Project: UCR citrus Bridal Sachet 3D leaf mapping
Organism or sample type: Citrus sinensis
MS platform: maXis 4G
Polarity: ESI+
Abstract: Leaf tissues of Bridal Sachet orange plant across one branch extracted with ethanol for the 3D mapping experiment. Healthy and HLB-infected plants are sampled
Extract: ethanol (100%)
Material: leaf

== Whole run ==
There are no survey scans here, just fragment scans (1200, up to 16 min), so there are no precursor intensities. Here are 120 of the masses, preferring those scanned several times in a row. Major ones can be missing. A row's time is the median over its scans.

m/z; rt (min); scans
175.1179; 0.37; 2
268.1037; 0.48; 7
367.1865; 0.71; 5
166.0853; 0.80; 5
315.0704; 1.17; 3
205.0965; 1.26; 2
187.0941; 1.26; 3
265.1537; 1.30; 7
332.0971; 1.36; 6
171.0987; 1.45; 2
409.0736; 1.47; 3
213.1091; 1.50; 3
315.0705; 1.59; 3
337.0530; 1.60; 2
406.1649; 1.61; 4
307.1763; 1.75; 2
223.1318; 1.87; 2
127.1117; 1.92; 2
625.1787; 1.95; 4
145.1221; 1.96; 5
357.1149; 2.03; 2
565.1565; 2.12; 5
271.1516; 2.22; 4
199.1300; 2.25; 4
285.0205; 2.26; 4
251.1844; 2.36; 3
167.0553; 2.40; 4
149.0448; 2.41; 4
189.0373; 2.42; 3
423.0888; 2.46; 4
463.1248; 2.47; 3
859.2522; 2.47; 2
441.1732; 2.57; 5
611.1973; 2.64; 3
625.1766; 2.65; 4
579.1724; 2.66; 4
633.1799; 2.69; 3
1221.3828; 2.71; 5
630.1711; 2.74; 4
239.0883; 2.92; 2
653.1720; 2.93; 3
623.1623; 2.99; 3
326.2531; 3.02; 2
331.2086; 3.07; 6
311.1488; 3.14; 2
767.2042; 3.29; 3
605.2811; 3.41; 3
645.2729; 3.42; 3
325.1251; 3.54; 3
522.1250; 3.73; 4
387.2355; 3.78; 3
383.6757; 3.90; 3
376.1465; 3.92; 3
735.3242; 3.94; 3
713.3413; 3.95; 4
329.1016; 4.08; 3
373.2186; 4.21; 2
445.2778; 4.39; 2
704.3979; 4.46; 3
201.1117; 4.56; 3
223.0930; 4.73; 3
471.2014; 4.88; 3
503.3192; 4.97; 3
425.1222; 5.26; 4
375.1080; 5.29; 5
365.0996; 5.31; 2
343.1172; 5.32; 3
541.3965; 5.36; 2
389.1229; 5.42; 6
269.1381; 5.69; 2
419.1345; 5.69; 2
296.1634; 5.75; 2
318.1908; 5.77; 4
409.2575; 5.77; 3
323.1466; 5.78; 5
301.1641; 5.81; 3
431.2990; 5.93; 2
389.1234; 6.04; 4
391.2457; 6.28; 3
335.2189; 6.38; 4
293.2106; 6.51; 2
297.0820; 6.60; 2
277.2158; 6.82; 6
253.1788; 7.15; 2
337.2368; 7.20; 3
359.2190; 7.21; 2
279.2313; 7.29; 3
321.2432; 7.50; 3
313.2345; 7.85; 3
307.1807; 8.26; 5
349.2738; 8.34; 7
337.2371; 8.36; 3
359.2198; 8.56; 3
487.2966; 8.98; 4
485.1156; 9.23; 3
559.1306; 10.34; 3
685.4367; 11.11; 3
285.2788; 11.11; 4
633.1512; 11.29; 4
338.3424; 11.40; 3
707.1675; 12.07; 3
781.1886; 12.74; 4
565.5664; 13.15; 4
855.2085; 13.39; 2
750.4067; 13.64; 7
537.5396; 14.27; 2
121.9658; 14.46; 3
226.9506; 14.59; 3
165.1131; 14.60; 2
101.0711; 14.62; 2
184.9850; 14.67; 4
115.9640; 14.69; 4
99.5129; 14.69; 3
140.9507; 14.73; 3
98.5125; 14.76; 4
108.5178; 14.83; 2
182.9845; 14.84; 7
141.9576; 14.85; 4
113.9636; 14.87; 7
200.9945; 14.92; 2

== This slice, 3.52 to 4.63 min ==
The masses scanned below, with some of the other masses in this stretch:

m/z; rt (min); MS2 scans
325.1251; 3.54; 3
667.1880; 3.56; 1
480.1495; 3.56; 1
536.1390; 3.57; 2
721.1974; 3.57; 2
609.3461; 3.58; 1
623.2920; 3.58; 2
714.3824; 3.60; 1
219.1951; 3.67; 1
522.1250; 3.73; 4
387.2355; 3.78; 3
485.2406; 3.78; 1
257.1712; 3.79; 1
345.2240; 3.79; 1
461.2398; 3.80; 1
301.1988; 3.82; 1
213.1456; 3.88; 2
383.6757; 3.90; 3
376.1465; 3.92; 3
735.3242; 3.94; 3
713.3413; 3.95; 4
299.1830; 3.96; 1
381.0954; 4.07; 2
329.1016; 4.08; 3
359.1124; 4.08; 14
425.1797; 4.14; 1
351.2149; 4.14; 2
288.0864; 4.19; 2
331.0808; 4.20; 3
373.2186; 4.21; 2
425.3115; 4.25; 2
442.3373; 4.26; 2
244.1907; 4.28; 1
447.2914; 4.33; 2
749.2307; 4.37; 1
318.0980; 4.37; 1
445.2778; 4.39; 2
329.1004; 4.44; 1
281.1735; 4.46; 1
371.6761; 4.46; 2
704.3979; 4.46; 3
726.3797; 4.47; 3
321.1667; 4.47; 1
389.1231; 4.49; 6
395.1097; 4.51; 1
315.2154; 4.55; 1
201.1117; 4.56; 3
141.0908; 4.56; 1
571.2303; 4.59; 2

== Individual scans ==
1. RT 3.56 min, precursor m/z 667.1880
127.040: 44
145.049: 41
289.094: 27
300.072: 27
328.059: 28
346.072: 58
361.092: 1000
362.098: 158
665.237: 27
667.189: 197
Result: C30H35O17+; most likely C30H34O17 as [M+H]+. No structure assigned. This scan alone may not settle the call.
Candidates for C30H34O17 [M+H]+, with the chance of each:
  Sudachiin B, COc1cc(-c2cc(=O)c3c(O)c(OC)c(O)c(OC)c3o2)ccc1OC1OC(COC(=O)CC(C)(O)COC=O)C(O)C(O)C1O, p=0.05
  Sudachiin C, COc1cc(-c2cc(=O)c3c(O)c(OC)c(OC4OC(COC(=O)CC(C)(O)COC=O)C(O)C(O)C4O)c(OC)c3o2)ccc1O, p=0.04
  COc1cc(-c2cc(=O)c3c(O)c(OC)c(OC(=O)CC(C)(O)CC(=O)O)c(OC)c3o2)ccc1OC1OC(CO)C(O)C(O)C1O, p=0.04
  COc1cc(-c2cc(=O)c3c(O)c(OC)c(OC4OC(COC(=O)CC(C)(O)CC(=O)O)C(O)C(O)C4O)c(OC)c3o2)ccc1O, p=0.03
  other, p=0.84
Peak formulas, by exact mass:
  667.189 = C30H35O17+ (precursor)
  361.092 = C18H17O8+
  145.049 = C6H9O4+
  127.040 = C6H7O3+

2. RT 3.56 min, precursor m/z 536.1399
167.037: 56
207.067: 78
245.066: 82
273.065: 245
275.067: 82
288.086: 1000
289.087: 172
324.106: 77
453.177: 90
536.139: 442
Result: Ion formula probably C24H26NO13+.
Peak formulas, by exact mass:
  536.139 = C24H26NO13+ (precursor)
  324.106 = C15H18NO7+
  288.086 = C15H14NO5+
  275.067 = C18H11O3+
  245.066 = C10H13O7+

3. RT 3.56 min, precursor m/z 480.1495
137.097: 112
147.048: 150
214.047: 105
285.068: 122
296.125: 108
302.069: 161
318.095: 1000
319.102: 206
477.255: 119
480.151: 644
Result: Ion formula probably C22H26NO11+.
Peak formulas, by exact mass:
  480.151 = C22H26NO11+ (precursor)
  319.102 = C13H19O9+
  318.095 = C16H16NO6+
  302.069 = C8H16NO11+
  296.125 = C18H18NO3+
  137.097 = C9H13O+

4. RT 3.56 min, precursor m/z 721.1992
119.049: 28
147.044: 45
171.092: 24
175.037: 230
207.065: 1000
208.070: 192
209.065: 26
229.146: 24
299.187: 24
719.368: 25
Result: Ion formula probably C33H37O18+.
Peak formulas, by exact mass:
  207.065 = C11H11O4+
  175.037 = C10H7O3+
  147.044 = C9H7O2+

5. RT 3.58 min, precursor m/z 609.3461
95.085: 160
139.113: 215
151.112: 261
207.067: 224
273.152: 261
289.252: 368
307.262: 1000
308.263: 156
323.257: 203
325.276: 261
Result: No annotation.

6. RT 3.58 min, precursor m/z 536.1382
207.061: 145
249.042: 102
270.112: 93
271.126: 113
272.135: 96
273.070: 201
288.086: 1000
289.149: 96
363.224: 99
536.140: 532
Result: Ion formula probably C24H26NO13+.
Peak formulas, by exact mass:
  288.086 = C15H14NO5+
  270.112 = C16H16NO3+

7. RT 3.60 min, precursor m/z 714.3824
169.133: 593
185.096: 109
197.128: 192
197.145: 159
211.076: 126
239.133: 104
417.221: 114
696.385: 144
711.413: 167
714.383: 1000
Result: C35H52N7O9+; most likely C35H51N7O9 as [M+H]+. No structure assigned. Likely class: Carboxylic acids and derivatives. This scan alone may not settle the call.
Candidates for C35H51N7O9 [M+H]+, with the chance of each:
  CC(C)C1NC(=O)C2CCCN2C(=O)C(C(C)C)NC(=O)C2CCCN2C(=O)C(C(C)O)NC(=O)CNC(=O)C(Cc2ccc(O)cc2)NC1=O (in silico), p=0.19
  other, p=0.81
Peak formulas, by exact mass:
  714.383 = C35H52N7O9+ (precursor)
  239.133 = C7H19N4O5+
  211.076 = C14H11O2+
  197.128 = C10H17N2O2+
  185.096 = C13H13O+
  169.133 = C9H17N2O+

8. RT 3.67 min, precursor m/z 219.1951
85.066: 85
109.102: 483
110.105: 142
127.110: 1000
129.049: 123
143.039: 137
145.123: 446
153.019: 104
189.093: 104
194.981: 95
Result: The ion is C12H27O3+. This scan alone may not settle the call. Much of the strong signal is not assigned to this ion.

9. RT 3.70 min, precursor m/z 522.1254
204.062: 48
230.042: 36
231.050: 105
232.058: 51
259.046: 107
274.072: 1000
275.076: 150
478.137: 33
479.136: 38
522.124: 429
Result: Candidate ion formulas, none certain: C18H29NNaO13S+ 0.29; C15H30N3O13P2+ 0.08.

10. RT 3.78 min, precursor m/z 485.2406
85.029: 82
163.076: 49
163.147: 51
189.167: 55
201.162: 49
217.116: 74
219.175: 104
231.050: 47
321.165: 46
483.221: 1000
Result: Ion formula probably C24H37O10+. This scan alone may not settle the call.

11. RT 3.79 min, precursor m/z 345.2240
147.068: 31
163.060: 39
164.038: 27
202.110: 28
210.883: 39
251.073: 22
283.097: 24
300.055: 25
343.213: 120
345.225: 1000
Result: The ion is C16H34NaO6+. This ion alone may not settle the call.

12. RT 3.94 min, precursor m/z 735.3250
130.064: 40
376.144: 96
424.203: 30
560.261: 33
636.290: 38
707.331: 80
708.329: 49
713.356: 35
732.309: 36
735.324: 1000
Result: [M+Na]+ of C37H44N8O7; a weak lead is Citrusin II, CC1NC(=O)C2CCCN2C(=O)CNC(=O)CNC(=O)C(Cc2c[nH]c3ccccc23)NC(=O)C(Cc2ccccc2)NC(=O)C2CCCN2C1=O or something close to it. This scan alone may not settle the call.
Peak formulas, by exact mass:
  735.324 = C37H44N8NaO7+ (precursor)
  707.331 = C36H44N8NaO6+ (CO lost)
  130.064 = C9H8N+

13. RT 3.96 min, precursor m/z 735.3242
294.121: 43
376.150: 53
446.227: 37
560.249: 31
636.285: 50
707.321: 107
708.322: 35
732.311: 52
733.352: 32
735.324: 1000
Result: [M+Na]+ of C37H44N8O7; a weak lead is Citrusin II, CC1NC(=O)C2CCCN2C(=O)CNC(=O)CNC(=O)C(Cc2c[nH]c3ccccc23)NC(=O)C(Cc2ccccc2)NC(=O)C2CCCN2C1=O or something close to it. This scan alone may not settle the call.
Peak formulas, by exact mass:
  735.324 = C37H44N8NaO7+ (precursor)
  707.321 = C36H44N8NaO6+ (CO lost)

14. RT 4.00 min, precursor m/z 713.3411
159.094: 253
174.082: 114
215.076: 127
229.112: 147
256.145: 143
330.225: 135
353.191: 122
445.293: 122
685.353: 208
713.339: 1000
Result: Comes out with scan 12, and together they fit one molecule, C37H44N8O7, as [M+Na]+ there and [M+H]+ here. So this ion is probably C37H45N8O7+.
Candidates for C37H44N8O7 [M+H]+, with the chance of each:
  CC1NC(=O)CNC(=O)CNC(=O)C(Cc2ccccc2)NC(=O)C(Cc2c[nH]c3ccccc23)NC(=O)C2CCCN2C(=O)C2CCCN2C1=O (in silico), p=0.19
  other, p=0.81

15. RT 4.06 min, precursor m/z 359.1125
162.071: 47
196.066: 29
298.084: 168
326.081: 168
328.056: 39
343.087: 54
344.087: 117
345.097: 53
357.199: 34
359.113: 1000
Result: C19H19O7+; most likely C19H18O7 as [M+H]+. No structure assigned.

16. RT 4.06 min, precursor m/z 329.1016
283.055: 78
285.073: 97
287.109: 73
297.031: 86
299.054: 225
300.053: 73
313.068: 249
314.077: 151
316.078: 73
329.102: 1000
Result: Ion formula probably C18H17O6+.

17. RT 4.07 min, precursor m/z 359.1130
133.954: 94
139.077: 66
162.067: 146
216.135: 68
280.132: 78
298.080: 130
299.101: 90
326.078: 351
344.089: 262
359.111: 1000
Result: C19H19O7+; most likely C19H18O7 as [M+H]+. No structure assigned. Likely class: Flavonoids.

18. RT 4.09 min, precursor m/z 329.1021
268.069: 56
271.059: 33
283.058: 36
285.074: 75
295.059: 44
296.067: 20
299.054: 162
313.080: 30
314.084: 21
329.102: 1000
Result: C18H17O6+; most likely C18H16O6 as [M+H]+. No structure assigned.
Candidates for C18H16O6 [M+H]+, with the chance of each:
  4'-Hydroxy-5,6,7-trimethoxyflavone, COc1cc2oc(-c3ccc(O)cc3)cc(=O)c2c(OC)c1OC, p=0.10
  6-hydroxy-2-(2,3,4-trimethoxyphenyl)chromen-4-one, COc1ccc(-c2cc(=O)c3cc(O)ccc3o2)c(OC)c1OC, p=0.07
  2-(2-hydroxyphenyl)-5,6,7-trimethoxychromen-4-one, COc1cc2oc(-c3ccccc3O)cc(=O)c2c(OC)c1OC, p=0.05
  1,2,7,8-tetramethoxyanthracene-9,10-dione, COc1ccc2c(c1OC)C(=O)c1c(ccc(OC)c1OC)C2=O, p=0.05
  2-(4-hydroxyphenyl)-6,7,8-trimethoxychromen-4-one, COc1cc2c(=O)cc(-c3ccc(O)cc3)oc2c(OC)c1OC, p=0.04
  other, p=0.69
Peak formulas, by exact mass:
  329.102 = C18H17O6+ (precursor)
  299.054 = C16H11O6+ (C2H6 lost)
  295.059 = C17H11O5+
  285.074 = C16H13O5+ (C2H4O lost)
  283.058 = C16H11O5+ (C2H6O lost)
  271.059 = C15H11O5+ (C3H6O lost)

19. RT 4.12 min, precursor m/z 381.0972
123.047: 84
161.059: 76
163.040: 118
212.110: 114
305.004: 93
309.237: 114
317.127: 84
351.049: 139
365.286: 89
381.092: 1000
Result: Comes out with scan 15, and together they fit one molecule, C19H18O7, as [M+H]+ there and [M+Na]+ here. That would make the ion C19H18NaO7+.

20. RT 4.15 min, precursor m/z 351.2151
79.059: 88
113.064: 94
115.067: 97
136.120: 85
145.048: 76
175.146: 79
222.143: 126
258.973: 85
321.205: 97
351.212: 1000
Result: Ion formula probably C20H31O5+. This scan alone may not settle the call.

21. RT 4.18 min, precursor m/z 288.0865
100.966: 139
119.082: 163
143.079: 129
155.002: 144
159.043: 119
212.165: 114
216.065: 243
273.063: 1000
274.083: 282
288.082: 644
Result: C15H14NO5+; most likely C15H13NO5 as [M+H]+. No structure assigned. This scan alone may not settle the call.
Peak formulas, by exact mass:
  288.082 = C15H14NO5+ (precursor)
  216.065 = C12H10NO3+ (C3H4O2 lost)
  159.043 = C10H7O2+

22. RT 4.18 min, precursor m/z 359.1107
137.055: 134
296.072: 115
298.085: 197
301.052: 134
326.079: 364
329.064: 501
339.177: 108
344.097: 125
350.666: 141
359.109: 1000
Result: C19H19O7+; most likely C19H18O7 as [M+H]+. No structure assigned.

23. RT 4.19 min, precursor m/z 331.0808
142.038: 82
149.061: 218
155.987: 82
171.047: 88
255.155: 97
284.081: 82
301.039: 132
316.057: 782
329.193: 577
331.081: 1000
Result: Ion formula probably C17H15O7+.

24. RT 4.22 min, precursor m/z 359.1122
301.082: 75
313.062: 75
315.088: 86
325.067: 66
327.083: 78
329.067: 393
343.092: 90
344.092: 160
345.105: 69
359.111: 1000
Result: C19H19O7+; most likely C19H18O7 as [M+H]+. No structure assigned.

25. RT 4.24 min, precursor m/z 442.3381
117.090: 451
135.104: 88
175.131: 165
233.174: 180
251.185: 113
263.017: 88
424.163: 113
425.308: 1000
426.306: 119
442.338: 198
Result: [M+NH4]+ of C21H44O8; a weak lead is PPG (7), CC(O)COC(C)COC(C)COC(C)COC(C)COC(C)COC(C)CO or something close to it. Likely class: Organooxygen compounds.
Candidates for C21H44O8 [M+NH4]+, with the chance of each:
  PPG (7), CC(O)COC(C)COC(C)COC(C)COC(C)COC(C)COC(C)CO, p=0.22
  OCCCOCCCOCCCOCCCOCCCOCCCOCCCO, p=0.10
  CC(O)COCC(C)OCC(C)OCC(C)OCC(C)OCC(C)OCC(C)O, p=0.05
  other, p=0.63
Peak formulas, by exact mass:
  442.338 = C21H48NO8+ (precursor)
  426.306 = C20H44NO8+ (CH4 lost)
  425.308 = C21H45O8+ (NH3 lost)
  251.185 = C12H27O5+
  233.174 = C12H25O4+
  175.131 = C9H19O3+
  117.090 = C6H13O2+

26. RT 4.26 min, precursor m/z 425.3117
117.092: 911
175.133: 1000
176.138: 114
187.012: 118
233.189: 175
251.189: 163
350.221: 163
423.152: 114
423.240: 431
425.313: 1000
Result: Appears at about the same time as scan 25, and the two masses fit one molecule, C21H44O8, as [M+NH4]+ there and [M+H]+ here. [M+H]+ of C21H44O8, probably PPG (7), CC(O)COC(C)COC(C)COC(C)COC(C)COC(C)COC(C)CO.
Candidates for C21H44O8 [M+H]+, with the chance of each:
  PPG (7), CC(O)COC(C)COC(C)COC(C)COC(C)COC(C)COC(C)CO, p=0.85
  other, p=0.15
Peak formulas, by exact mass:
  425.313 = C21H45O8+ (precursor)
  233.189 = C16H25O+
  175.133 = C9H19O3+
  117.092 = C6H13O2+

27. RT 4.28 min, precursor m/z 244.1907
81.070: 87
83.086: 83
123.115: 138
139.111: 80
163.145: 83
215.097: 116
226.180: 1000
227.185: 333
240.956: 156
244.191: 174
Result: C13H26NO3+; most likely C13H25NO3 as [M+H]+. No structure assigned.
Peak formulas, by exact mass:
  244.191 = C13H26NO3+ (precursor)
  226.180 = C13H24NO2+ (H2O lost)
  139.111 = C9H15O+
  83.086 = C6H11+
  81.070 = C6H9+

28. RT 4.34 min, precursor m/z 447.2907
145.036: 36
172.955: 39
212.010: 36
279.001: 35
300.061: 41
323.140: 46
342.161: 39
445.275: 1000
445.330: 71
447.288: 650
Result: Appears at about the same time as scan 26, and together they fit one molecule, C21H44O8, as [M+H]+ there and [M+Na]+ here. The ion is then C21H44NaO8+.

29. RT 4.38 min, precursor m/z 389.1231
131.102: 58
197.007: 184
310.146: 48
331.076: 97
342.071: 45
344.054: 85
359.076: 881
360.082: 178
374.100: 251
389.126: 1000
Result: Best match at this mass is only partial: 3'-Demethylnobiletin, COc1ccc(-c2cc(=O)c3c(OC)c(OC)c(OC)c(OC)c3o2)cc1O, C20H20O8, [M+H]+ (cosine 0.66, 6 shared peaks). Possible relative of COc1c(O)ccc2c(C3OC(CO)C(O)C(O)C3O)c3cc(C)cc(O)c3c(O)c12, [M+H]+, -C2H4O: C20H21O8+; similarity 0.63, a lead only.

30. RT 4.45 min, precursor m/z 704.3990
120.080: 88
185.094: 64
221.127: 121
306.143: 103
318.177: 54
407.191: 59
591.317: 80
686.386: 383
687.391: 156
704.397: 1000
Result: C34H54N7O9+; most likely C34H53N7O9 as [M+H]+. No structure assigned.
Peak formulas, by exact mass:
  704.397 = C34H54N7O9+ (precursor)
  686.386 = C34H52N7O8+ (H2O lost)
  318.177 = C12H24N5O5+
  221.127 = C12H17N2O2+
  120.080 = C8H10N+

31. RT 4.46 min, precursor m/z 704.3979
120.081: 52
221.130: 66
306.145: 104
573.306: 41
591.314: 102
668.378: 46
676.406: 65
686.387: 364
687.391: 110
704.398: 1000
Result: C34H54N7O9+; most likely C34H53N7O9 as [M+H]+. No structure assigned. Likely class: Carboxylic acids and derivatives.
Peak formulas, by exact mass:
  704.398 = C34H54N7O9+ (precursor)
  686.387 = C34H52N7O8+ (H2O lost)
  676.406 = C33H54N7O8+ (CO lost)
  668.378 = C34H50N7O7+ (2 H2O lost)
  221.130 = C17H17+
  120.081 = C8H10N+

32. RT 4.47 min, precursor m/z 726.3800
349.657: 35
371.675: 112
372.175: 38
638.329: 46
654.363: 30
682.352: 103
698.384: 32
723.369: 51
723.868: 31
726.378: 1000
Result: Appears at about the same time as scan 30, and the two masses fit one molecule, C34H53N7O9, as [M+H]+ there and [M+Na]+ here. The ion is then C34H53N7NaO9+.
Peak formulas, by exact mass:
  726.378 = C34H53N7NaO9+ (precursor)
  698.384 = C33H53N7NaO8+ (CO lost)
  654.363 = C33H48N7O7+

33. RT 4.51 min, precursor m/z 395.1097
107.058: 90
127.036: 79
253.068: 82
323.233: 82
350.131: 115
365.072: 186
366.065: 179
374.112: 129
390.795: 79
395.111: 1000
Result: The ion is C20H20NaO7+. This scan alone may not settle the call.

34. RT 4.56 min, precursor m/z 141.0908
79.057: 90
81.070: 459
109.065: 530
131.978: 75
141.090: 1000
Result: The ion is C8H13O2+.
Peak formulas, by exact mass:
  141.090 = C8H13O2+ (precursor)
  109.065 = C7H9O+ (CH4O lost)
  81.070 = C6H9+ (C2H4O2 lost)

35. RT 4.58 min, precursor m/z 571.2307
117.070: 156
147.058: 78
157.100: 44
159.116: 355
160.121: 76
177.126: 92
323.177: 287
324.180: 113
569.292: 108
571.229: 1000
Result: Unknown.

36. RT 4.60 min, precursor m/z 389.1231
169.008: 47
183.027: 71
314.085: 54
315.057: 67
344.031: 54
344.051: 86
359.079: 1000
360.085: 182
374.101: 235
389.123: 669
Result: The ion is C20H21O8+. This scan alone may not settle the call.

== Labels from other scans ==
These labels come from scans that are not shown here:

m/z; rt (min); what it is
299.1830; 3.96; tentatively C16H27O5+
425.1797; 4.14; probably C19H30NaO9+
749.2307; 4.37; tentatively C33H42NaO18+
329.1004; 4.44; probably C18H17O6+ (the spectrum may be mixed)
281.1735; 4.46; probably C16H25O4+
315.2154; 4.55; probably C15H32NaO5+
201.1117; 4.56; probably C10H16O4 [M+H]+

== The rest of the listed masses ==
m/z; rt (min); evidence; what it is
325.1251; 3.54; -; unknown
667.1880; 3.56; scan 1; probably C30H34O17 [M+H]+
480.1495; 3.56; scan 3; tentatively C22H26NO11+
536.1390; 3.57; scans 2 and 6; tentatively C24H26NO13+
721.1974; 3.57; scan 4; tentatively C33H37O18+
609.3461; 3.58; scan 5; unknown
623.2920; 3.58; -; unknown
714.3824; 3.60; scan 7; probably C35H51N7O9 [M+H]+
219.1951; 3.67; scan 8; probably C12H27O3+ (the spectrum may be mixed)
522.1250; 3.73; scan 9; unknown
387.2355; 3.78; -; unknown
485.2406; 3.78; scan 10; tentatively C24H37O10+
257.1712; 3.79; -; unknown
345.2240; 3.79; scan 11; probably C16H34NaO6+
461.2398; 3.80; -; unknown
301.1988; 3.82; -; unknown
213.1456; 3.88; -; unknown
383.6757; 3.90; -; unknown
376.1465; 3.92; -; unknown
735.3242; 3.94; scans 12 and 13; tentatively Citrusin II or an isomer, C37H44N8O7 [M+Na]+
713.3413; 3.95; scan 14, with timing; probably [M+H]+ of the molecule that gives 735.3242 (tentatively Citrusin II or an isomer)
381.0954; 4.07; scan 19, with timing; probably [M+Na]+ of the molecule that gives 359.1124 (C19H18O7)
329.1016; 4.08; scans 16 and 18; probably C18H16O6 [M+H]+
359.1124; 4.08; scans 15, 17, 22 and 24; probably C19H18O7 [M+H]+
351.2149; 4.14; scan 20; tentatively C20H31O5+
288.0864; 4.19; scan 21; probably C15H13NO5 [M+H]+
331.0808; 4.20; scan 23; tentatively C17H15O7+
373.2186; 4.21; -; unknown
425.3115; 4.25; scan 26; likely PPG (7), C21H44O8 [M+H]+, usually a lab contaminant
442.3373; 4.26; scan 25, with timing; probably [M+NH4]+ of the molecule that gives 425.3115 (likely PPG (7)), usually a lab contaminant
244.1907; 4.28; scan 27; probably C13H25NO3 [M+H]+
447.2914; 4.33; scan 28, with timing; probably [M+Na]+ of the molecule that gives 425.3115 (likely PPG (7)), usually a lab contaminant
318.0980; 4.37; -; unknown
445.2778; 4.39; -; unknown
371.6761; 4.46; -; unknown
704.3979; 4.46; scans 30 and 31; probably C34H53N7O9 [M+H]+
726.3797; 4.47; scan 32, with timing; probably [M+Na]+ of the molecule that gives 704.3979 (C34H53N7O9)
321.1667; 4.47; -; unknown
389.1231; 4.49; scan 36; probably C20H21O8+
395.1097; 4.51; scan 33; probably C20H20NaO7+
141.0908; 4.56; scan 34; C8H13O2+
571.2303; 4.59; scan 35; unknown

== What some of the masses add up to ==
- At 3.94 min, 2 masses probably come from one molecule, tentatively Citrusin II or an isomer (C37H44N8O7): 735.3242 [M+Na]+ and 713.3413 [M+H]+.
- At 4.08 min, 2 masses probably come from one molecule, C19H18O7: 359.1124 [M+H]+ and 381.0954 [M+Na]+.
- At 4.25 min, 3 masses probably come from one molecule, likely PPG (7) (C21H44O8), usually a lab contaminant: 425.3115 [M+H]+, 447.2914 [M+Na]+ and 442.3373 [M+NH4]+.
- At 4.46 min, 2 masses probably come from one molecule, C34H53N7O9: 704.3979 [M+H]+ and 726.3797 [M+Na]+.